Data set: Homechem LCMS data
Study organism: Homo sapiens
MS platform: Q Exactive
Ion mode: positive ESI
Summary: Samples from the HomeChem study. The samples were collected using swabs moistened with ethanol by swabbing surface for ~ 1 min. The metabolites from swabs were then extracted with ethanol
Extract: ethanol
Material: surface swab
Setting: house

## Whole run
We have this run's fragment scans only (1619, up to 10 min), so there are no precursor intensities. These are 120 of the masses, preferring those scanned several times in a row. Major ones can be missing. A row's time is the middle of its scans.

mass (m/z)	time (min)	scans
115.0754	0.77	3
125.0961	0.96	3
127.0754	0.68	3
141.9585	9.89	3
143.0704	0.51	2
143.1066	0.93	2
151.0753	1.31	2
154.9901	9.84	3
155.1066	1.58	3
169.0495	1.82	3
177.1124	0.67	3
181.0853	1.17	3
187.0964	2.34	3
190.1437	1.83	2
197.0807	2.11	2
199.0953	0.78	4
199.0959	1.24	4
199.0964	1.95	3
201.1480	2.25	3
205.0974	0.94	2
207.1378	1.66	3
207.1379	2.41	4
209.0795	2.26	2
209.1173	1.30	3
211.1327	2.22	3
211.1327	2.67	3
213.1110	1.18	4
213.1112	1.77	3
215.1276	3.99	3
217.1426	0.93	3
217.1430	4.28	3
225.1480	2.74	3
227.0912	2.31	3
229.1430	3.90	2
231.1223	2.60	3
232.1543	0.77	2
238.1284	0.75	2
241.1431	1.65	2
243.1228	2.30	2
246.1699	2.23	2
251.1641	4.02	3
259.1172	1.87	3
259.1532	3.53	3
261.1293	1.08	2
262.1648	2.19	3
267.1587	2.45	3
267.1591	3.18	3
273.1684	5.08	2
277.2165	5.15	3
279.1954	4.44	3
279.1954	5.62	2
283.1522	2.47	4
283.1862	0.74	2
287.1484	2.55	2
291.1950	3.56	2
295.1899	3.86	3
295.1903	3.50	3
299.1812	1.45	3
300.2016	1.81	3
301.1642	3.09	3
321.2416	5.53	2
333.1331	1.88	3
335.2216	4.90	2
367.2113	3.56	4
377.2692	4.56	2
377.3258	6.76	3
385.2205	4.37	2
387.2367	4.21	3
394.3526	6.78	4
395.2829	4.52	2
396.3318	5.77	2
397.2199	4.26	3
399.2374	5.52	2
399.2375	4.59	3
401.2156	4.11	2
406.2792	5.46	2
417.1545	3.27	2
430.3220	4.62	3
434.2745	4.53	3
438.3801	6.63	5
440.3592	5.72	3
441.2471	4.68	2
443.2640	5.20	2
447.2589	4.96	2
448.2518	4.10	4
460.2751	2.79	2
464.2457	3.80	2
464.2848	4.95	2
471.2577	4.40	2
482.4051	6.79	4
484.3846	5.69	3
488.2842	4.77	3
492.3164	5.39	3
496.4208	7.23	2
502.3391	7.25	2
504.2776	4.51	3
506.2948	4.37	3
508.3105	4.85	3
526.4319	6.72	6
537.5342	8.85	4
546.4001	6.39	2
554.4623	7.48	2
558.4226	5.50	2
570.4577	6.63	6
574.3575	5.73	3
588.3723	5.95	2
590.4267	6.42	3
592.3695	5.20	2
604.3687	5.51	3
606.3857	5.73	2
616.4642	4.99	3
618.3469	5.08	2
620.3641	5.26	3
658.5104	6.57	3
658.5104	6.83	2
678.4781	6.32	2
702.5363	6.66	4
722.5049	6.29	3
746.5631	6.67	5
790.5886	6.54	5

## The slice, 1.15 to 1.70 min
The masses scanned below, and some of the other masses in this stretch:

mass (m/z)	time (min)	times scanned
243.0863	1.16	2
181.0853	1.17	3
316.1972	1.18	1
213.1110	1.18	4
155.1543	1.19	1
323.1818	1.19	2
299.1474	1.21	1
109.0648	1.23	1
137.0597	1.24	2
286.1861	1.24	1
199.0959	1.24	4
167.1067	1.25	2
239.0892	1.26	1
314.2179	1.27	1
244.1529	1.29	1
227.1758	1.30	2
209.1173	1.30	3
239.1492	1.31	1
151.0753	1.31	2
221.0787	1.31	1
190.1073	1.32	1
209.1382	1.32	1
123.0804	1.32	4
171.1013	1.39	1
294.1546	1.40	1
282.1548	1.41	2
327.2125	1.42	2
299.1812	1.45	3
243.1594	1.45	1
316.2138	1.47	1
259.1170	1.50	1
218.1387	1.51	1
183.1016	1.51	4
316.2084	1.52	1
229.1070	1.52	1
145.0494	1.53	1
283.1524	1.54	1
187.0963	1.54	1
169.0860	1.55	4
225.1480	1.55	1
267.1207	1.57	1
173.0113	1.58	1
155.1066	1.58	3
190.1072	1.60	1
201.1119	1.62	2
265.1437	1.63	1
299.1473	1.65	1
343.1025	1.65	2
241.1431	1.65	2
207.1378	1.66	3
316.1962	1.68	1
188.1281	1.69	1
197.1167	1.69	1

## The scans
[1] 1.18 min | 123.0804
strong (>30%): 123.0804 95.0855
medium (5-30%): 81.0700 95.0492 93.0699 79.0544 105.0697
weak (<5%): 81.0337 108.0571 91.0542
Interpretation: The ion is C8H11O+.
Assigned peaks:
123.0804 = C8H11O+ (precursor)
105.0697 = C8H9+ loss of H2O
95.0855 = C7H11+ loss of CO
95.0492 = C6H7O+ loss of C2H4
93.0699 = C7H9+ loss of CH2O
91.0542 = C7H7+ loss of CH4O
81.0700 = C6H9+ loss of C2H2O
81.0337 = C5H5O+ loss of C3H6
79.0544 = C6H7+ loss of C2H4O

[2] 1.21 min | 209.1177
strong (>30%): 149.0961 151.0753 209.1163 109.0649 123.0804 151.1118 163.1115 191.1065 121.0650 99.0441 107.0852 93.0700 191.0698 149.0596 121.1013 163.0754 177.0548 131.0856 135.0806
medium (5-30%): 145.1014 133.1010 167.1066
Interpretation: The ion is C12H17O3+.
Assigned peaks:
209.1163 = C12H17O3+ (precursor)
191.1065 = C12H15O2+ loss of H2O
167.1066 = C10H15O2+ loss of C2H2O
163.1115 = C11H15O+ loss of CH2O2
163.0754 = C10H11O2+ loss of C2H6O
151.1118 = C10H15O+ loss of C2H2O2
151.0753 = C9H11O2+ loss of C3H6O
149.0961 = C10H13O+ loss of C2H4O2
149.0596 = C9H9O2+ loss of C3H8O
145.1014 = C11H13+ loss of CH2O2 + H2O
135.0806 = C9H11O+ loss of C3H6O2
133.1010 = C10H13+ loss of C2H4O3
131.0856 = C10H11+ loss of C2H6O3
123.0804 = C8H11O+ loss of C4H6O2
121.1013 = C9H13+ loss of C3H4O3
121.0650 = C8H9O+ loss of C4H8O2
109.0649 = C7H9O+
107.0852 = C8H11+
99.0441 = C5H7O2+
93.0700 = C7H9+

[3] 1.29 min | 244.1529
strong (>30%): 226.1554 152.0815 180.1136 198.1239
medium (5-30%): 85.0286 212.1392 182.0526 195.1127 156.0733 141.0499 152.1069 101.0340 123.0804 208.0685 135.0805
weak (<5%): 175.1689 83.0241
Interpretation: Low-mass fragments fit 152.1069 C9H14NO+, 123.0804 C8H11O+, 85.0286 C4H5O2+.

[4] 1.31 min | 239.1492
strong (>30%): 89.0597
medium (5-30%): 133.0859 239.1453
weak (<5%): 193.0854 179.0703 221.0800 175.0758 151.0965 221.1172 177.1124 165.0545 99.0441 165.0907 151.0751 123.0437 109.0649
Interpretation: [M+H]+ of C10H22O6, probably pentaethylene glycol, OCCOCCOCCOCCOCCO. Class: Organooxygen compounds.
Structure candidates for C10H22O6 [M+H]+, most likely first:
pentaethylene glycol, OCCOCCOCCOCCOCCO, p=0.86
other, p=0.14
Assigned peaks:
133.0859 = C6H13O3+ (*CCOCCOCCO)
89.0597 = C4H9O2+ (*CCOCCO)

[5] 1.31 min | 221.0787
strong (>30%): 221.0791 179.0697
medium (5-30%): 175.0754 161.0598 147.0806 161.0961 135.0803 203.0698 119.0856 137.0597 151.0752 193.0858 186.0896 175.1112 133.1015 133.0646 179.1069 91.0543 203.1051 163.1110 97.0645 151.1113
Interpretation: C10H14NaO4+; most likely C10H14O4 as [M+Na]+. No structure assigned.
Assigned peaks:
221.0791 = C10H14NaO4+ (precursor)
179.0697 = C10H11O3+
161.0598 = C10H9O2+
151.0752 = C9H11O2+ loss of CH3NaO2
147.0806 = C10H11O+
137.0597 = C8H9O2+ loss of C2H5NaO2
135.0803 = C9H11O+ loss of CH3NaO3
133.0646 = C9H9O+
119.0856 = C9H11+
97.0645 = C6H9O+
91.0543 = C7H7+

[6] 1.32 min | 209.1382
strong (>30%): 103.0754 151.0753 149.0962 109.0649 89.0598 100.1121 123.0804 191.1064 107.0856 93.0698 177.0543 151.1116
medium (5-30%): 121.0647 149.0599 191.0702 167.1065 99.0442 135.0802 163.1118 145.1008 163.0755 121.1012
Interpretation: Tentatively COCCOCCOCCOCCO or a related isomer (C9H20O5, [M+H]+).

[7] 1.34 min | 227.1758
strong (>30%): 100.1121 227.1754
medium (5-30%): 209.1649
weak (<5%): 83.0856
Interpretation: The ion is C12H23N2O2+.
Assigned peaks:
227.1754 = C12H23N2O2+ (precursor)
209.1649 = C12H21N2O+ loss of H2O
100.1121 = C6H14N+
83.0856 = C6H11+

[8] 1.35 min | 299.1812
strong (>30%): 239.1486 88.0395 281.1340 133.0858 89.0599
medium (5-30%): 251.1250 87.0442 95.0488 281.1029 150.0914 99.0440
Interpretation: The ion is C11H27N2O7+. This ion alone may not settle the call.
Assigned peaks:
239.1486 = C10H23O6+ loss of CH4N2O
150.0914 = C9H12NO+
133.0858 = C6H13O3+
99.0440 = C5H7O2+
95.0488 = C6H7O+
89.0599 = C4H9O2+
88.0395 = C3H6NO2+
87.0442 = C4H7O2+

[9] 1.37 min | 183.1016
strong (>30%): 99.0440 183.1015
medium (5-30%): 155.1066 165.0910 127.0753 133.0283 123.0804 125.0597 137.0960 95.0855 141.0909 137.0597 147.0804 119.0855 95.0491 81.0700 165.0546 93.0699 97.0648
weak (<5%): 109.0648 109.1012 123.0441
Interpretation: The ion is C10H15O3+.
Assigned peaks:
183.1015 = C10H15O3+ (precursor)
165.0910 = C10H13O2+ loss of H2O
155.1066 = C9H15O2+ loss of CO
147.0804 = C10H11O+ loss of 2 H2O
141.0909 = C8H13O2+ loss of C2H2O
137.0960 = C9H13O+ loss of CH2O2
137.0597 = C8H9O2+ loss of C2H6O
127.0753 = C7H11O2+ loss of C3H4O
125.0597 = C7H9O2+ loss of C3H6O
123.0804 = C8H11O+ loss of C2H4O2
119.0855 = C9H11+ loss of CH2O2 + H2O
109.1012 = C8H13+ loss of C2H2O3
109.0648 = C7H9O+ loss of C3H6O2
99.0440 = C5H7O2+ loss of C5H8O
97.0648 = C6H9O+ loss of C4H6O2
95.0855 = C7H11+ loss of C3H4O3
95.0491 = C6H7O+ loss of C4H8O2
93.0699 = C7H9+ loss of C3H6O3
81.0700 = C6H9+

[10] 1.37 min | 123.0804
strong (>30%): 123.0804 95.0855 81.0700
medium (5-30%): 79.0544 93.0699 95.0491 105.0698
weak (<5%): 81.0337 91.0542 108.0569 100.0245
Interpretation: The ion is C8H11O+.
Assigned peaks:
123.0804 = C8H11O+ (precursor)
105.0698 = C8H9+ loss of H2O
95.0855 = C7H11+ loss of CO
95.0491 = C6H7O+ loss of C2H4
93.0699 = C7H9+ loss of CH2O
81.0700 = C6H9+ loss of C2H2O
81.0337 = C5H5O+ loss of C3H6
79.0544 = C6H7+ loss of C2H4O

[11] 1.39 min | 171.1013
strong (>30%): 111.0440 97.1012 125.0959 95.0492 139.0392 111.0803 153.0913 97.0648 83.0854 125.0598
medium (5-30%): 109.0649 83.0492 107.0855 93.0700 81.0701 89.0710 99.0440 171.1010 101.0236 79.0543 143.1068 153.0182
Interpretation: C9H15O3+; most likely C9H14O3 as [M+H]+. No structure assigned. This scan alone may not settle the call.
Assigned peaks:
171.1010 = C9H15O3+ (precursor)
153.0913 = C9H13O2+ loss of H2O
143.1068 = C8H15O2+ loss of CO
125.0959 = C8H13O+ loss of CH2O2
125.0598 = C7H9O2+ loss of C2H6O
111.0803 = C7H11O+ loss of C2H4O2
111.0440 = C6H7O2+ loss of C3H8O
109.0649 = C7H9O+ loss of C2H6O2
107.0855 = C8H11+ loss of CH2O2 + H2O
101.0236 = C4H5O3+ loss of C5H10
99.0440 = C5H7O2+ loss of C4H8O
97.1012 = C7H13+ loss of C2H2O3
97.0648 = C6H9O+ loss of C3H6O2
95.0492 = C6H7O+ loss of C3H8O2
93.0700 = C7H9+ loss of C2H6O3
83.0854 = C6H11+ loss of C3H4O3
83.0492 = C5H7O+ loss of C4H8O2
81.0701 = C6H9+ loss of C3H6O3
79.0543 = C6H7+ loss of C3H8O3

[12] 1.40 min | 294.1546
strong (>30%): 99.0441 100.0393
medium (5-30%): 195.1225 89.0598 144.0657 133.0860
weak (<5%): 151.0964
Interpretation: The ion is C12H24NO7+. Class: Carboxylic acids and derivatives.
Assigned peaks:
195.1225 = C8H19O5+ loss of C4H5NO2
144.0657 = C6H10NO3+
133.0860 = C6H13O3+
100.0393 = C4H6NO2+
99.0441 = C5H7O2+
89.0598 = C4H9O2+

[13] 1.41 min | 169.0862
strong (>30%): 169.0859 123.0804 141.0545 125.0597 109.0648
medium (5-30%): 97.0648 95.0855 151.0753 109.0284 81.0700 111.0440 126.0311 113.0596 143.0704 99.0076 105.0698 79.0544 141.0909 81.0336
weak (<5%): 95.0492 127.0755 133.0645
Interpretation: The ion is C9H13O3+.
Assigned peaks:
169.0859 = C9H13O3+ (precursor)
151.0753 = C9H11O2+ loss of H2O
143.0704 = C7H11O3+ loss of C2H2
141.0909 = C8H13O2+ loss of CO
141.0545 = C7H9O3+ loss of C2H4
133.0645 = C9H9O+ loss of 2 H2O
127.0755 = C7H11O2+ loss of C2H2O
126.0311 = C6H6O3+•
125.0597 = C7H9O2+ loss of C2H4O
123.0804 = C8H11O+ loss of CH2O2
113.0596 = C6H9O2+ loss of C3H4O
111.0440 = C6H7O2+ loss of C3H6O
109.0648 = C7H9O+ loss of C2H4O2
109.0284 = C6H5O2+ loss of C3H8O
105.0698 = C8H9+ loss of CH2O2 + H2O
99.0076 = C4H3O3+ loss of C5H10
97.0648 = C6H9O+ loss of C3H4O2
95.0855 = C7H11+ loss of C2H2O3
95.0492 = C6H7O+ loss of C3H6O2
81.0700 = C6H9+ loss of C3H4O3
81.0336 = C5H5O+ loss of C4H8O2
79.0544 = C6H7+ loss of C3H6O3

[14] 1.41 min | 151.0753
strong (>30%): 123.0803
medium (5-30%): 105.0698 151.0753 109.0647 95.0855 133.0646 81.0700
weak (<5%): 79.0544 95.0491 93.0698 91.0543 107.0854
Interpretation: The ion is C9H11O2+.
Assigned peaks:
151.0753 = C9H11O2+ (precursor)
133.0646 = C9H9O+ loss of H2O
123.0803 = C8H11O+ loss of CO
109.0647 = C7H9O+ loss of C2H2O
105.0698 = C8H9+ loss of CH2O2
95.0855 = C7H11+ loss of C2O2
95.0491 = C6H7O+ loss of C3H4O
81.0700 = C6H9+ loss of C3H2O2
79.0544 = C6H7+ loss of C3H4O2

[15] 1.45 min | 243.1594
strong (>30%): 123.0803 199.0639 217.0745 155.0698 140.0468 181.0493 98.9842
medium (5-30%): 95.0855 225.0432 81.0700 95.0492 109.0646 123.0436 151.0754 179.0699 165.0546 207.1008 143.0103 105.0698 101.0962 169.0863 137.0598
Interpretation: Ion formula probably C13H23O4+.
Structure candidates for C13H22O4 [M+H]+, most likely first:
diethyl 2-cyclohexylpropanedioate, CCOC(=O)C(C(=O)OCC)C1CCCCC1, p=0.14
other, p=0.86
Assigned peaks:
169.0863 = C9H13O3+ loss of C4H10O
155.0698 = C8H11O3+ loss of C5H12O
140.0468 = C7H8O3+•
123.0803 = C8H11O+
123.0436 = C7H7O2+
109.0646 = C7H9O+
105.0698 = C8H9+
101.0962 = C6H13O+
95.0855 = C7H11+
95.0492 = C6H7O+
81.0700 = C6H9+

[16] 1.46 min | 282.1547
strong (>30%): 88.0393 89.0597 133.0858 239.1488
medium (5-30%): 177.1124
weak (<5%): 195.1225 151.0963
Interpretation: The ion is C11H24NO7+. Class: Carboxylic acids and derivatives.
Assigned peaks:
239.1488 = C10H23O6+ loss of HNCO
177.1124 = C8H17O4+
133.0858 = C6H13O3+
89.0597 = C4H9O2+
88.0393 = C3H6NO2+

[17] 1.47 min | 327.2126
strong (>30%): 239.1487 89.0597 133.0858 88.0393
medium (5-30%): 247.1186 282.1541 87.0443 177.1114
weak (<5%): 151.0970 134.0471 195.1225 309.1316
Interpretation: C13H31N2O7+; most likely C13H27NO7 as [M+NH4]+. No structure assigned.
Assigned peaks:
282.1541 = C11H24NO7+ loss of C2H7N
239.1487 = C10H23O6+ loss of C3H8N2O
177.1114 = C8H17O4+
151.0970 = C6H15O4+
133.0858 = C6H13O3+
89.0597 = C4H9O2+
88.0393 = C3H6NO2+
87.0443 = C4H7O2+

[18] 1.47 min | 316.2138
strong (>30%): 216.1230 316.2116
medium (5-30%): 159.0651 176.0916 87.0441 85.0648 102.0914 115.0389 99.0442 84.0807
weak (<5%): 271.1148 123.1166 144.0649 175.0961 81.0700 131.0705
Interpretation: Low-mass fragments fit 115.0389 C5H7O3+, 102.0914 C5H12NO+, 99.0442 C5H7O2+, 87.0441 C4H7O2+, 85.0648 C5H9O+, 84.0807 C5H10N+.

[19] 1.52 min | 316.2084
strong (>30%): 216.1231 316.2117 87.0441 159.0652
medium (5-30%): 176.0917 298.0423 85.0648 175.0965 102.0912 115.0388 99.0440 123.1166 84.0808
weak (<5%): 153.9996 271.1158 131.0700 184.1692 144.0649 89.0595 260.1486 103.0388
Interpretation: Low-mass fragments fit 123.1166 C9H15+, 115.0388 C5H7O3+, 102.0912 C5H12NO+, 99.0440 C5H7O2+, 87.0441 C4H7O2+, 85.0648 C5H9O+, 84.0808 C5H10N+.

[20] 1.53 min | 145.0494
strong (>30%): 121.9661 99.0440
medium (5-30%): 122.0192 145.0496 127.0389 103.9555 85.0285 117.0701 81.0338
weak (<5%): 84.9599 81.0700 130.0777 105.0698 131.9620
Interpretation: The ion is C6H9O4+.

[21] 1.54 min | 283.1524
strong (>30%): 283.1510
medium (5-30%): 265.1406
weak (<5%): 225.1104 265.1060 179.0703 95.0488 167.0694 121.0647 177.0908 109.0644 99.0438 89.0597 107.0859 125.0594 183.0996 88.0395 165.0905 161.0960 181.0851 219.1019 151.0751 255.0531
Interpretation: Ion formula probably C13H24NaO5+. This scan alone may not settle the call.
Assigned peaks:
283.1510 = C13H24NaO5+ (precursor)
265.1406 = C13H22NaO4+ loss of H2O
225.1104 = C10H18NaO4+ loss of C3H6O
183.0996 = C8H16NaO3+
181.0851 = C10H13O3+
177.0908 = C11H13O2+
165.0905 = C10H13O2+
161.0960 = C11H13O+
151.0751 = C9H11O2+
125.0594 = C7H9O2+
121.0647 = C8H9O+
109.0644 = C7H9O+
107.0859 = C8H11+
99.0438 = C5H7O2+
95.0488 = C6H7O+
89.0597 = C4H9O2+

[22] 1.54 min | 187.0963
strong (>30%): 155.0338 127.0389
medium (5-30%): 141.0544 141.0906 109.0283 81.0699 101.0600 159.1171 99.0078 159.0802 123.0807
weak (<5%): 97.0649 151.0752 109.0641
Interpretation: C9H15O4+; most likely C9H14O4 as [M+H]+. No structure assigned.
Assigned peaks:
151.0752 = C9H11O2+ loss of 2 H2O
141.0906 = C8H13O2+ loss of CH2O2
141.0544 = C7H9O3+ loss of C2H6O
127.0389 = C6H7O3+ loss of C3H8O
123.0807 = C8H11O+ loss of CH2O2 + H2O
109.0641 = C7H9O+ loss of C2H6O3
109.0283 = C6H5O2+
101.0600 = C5H9O2+ loss of C4H6O2
99.0078 = C4H3O3+ loss of C5H12O
97.0649 = C6H9O+ loss of C3H6O3
81.0699 = C6H9+

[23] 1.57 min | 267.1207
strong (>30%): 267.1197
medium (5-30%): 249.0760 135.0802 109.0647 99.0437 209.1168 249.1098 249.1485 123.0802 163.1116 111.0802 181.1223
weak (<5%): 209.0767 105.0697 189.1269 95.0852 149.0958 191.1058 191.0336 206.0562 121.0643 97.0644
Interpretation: Ion formula probably C12H20NaO5+. This scan alone may not settle the call.
Assigned peaks:
267.1197 = C12H20NaO5+ (precursor)
249.1098 = C12H18NaO4+ loss of H2O
209.1168 = C12H17O3+
191.1058 = C12H15O2+
181.1223 = C11H17O2+ loss of CH3NaO3
163.1116 = C11H15O+
149.0958 = C10H13O+
135.0802 = C9H11O+
123.0802 = C8H11O+
121.0643 = C8H9O+
111.0802 = C7H11O+
109.0647 = C7H9O+
105.0697 = C8H9+
99.0437 = C5H7O2+
97.0644 = C6H9O+
95.0852 = C7H11+

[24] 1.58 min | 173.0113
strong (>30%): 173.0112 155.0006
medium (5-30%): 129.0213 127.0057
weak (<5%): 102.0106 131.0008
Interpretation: C6H6ClN2O2+; most likely C6H5ClN2O2 as [M+H]+. No structure assigned.
Structure candidates for C6H5ClN2O2 [M+H]+, most likely first:
O=C(O)C=Cc1nc[nH]c1Cl (in silico), p=0.10
other, p=0.90
Assigned peaks:
173.0112 = C6H6ClN2O2+ (precursor)
155.0006 = C6H4ClN2O+ loss of H2O
129.0213 = C5H6ClN2+ loss of CO2
127.0057 = C5H4ClN2+ loss of CH2O2
102.0106 = C4H5ClN+ loss of C2HNO2

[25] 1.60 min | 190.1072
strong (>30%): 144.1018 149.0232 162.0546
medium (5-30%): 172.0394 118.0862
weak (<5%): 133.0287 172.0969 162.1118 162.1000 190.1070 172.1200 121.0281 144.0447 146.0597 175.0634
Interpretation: The ion is C8H16NO4+.

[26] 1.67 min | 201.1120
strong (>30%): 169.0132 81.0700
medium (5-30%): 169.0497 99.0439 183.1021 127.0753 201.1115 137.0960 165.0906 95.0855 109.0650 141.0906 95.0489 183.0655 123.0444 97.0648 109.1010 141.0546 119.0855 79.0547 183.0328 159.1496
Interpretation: The ion is C10H17O4+.
Assigned peaks:
201.1115 = C10H17O4+ (precursor)
183.1021 = C10H15O3+ loss of H2O
165.0906 = C10H13O2+ loss of 2 H2O
141.0906 = C8H13O2+ loss of C2H4O2
141.0546 = C7H9O3+ loss of C3H8O
137.0960 = C9H13O+ loss of CH2O2 + H2O
127.0753 = C7H11O2+ loss of C3H6O2
123.0444 = C7H7O2+
119.0855 = C9H11+
109.1010 = C8H13+ loss of C2H4O4
109.0650 = C7H9O+ loss of C3H8O3
99.0439 = C5H7O2+
97.0648 = C6H9O+
95.0855 = C7H11+
95.0489 = C6H7O+
81.0700 = C6H9+
79.0547 = C6H7+

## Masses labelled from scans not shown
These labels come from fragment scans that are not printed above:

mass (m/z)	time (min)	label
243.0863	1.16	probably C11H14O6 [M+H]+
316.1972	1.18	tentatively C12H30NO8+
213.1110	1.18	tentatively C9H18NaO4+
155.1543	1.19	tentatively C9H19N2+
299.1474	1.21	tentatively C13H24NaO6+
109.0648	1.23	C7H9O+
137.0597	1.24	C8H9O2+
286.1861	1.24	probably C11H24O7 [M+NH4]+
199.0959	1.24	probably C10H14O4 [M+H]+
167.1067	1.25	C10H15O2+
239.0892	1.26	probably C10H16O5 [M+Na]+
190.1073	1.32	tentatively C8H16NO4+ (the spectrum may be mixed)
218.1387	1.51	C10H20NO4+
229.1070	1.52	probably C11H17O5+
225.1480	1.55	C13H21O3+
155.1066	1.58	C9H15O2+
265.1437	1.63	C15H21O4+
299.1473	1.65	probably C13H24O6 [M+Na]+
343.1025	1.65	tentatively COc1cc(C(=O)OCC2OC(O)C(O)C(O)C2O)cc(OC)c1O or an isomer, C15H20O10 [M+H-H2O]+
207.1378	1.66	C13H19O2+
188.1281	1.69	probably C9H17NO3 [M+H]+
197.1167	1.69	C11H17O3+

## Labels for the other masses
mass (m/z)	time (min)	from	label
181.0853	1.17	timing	probably [M+H-H2O]+ of the molecule that gives 199.0959 (C10H14O4)
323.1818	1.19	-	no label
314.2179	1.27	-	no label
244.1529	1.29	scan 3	no label
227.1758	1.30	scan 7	C12H23N2O2+
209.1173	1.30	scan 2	C12H17O3+
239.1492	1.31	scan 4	likely pentaethylene glycol, C10H22O6 [M+H]+, usually a lab contaminant
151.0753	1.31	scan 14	C9H11O2+
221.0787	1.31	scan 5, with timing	probably [M+Na]+ of the molecule that gives 199.0959 (C10H14O4)
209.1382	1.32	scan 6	tentatively COCCOCCOCCOCCO or an isomer, C9H20O5 [M+H]+, usually a lab contaminant
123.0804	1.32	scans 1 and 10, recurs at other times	C8H11O+ (perhaps background, or a peak's tail)
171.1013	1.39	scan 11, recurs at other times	probably C9H14O3 [M+H]+ (perhaps background, or a peak's tail)
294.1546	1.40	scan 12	C12H24NO7+
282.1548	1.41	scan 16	C11H24NO7+
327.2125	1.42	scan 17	probably C13H27NO7 [M+NH4]+
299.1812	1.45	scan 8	probably C11H27N2O7+
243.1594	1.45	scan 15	tentatively C13H23O4+
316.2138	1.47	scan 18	no label
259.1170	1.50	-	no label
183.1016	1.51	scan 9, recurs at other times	C10H15O3+ (perhaps background, or a peak's tail)
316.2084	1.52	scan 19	no label
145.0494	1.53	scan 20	probably C6H9O4+
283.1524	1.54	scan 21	tentatively C13H24NaO5+
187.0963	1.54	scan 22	probably C9H14O4 [M+H]+
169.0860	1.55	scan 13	C9H13O3+
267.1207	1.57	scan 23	tentatively C12H20NaO5+
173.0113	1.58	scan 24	probably C6H5ClN2O2 [M+H]+
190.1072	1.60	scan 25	probably C8H16NO4+
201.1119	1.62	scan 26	C10H17O4+
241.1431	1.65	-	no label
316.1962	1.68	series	probably a PEG-type polymer or detergent, in a series with steps of C2H4O

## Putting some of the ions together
- At 1.24 min, 3 masses probably come from one molecule, C10H14O4: 199.0959 [M+H]+, 221.0787 [M+Na]+ and 181.0853 [M+H-H2O]+.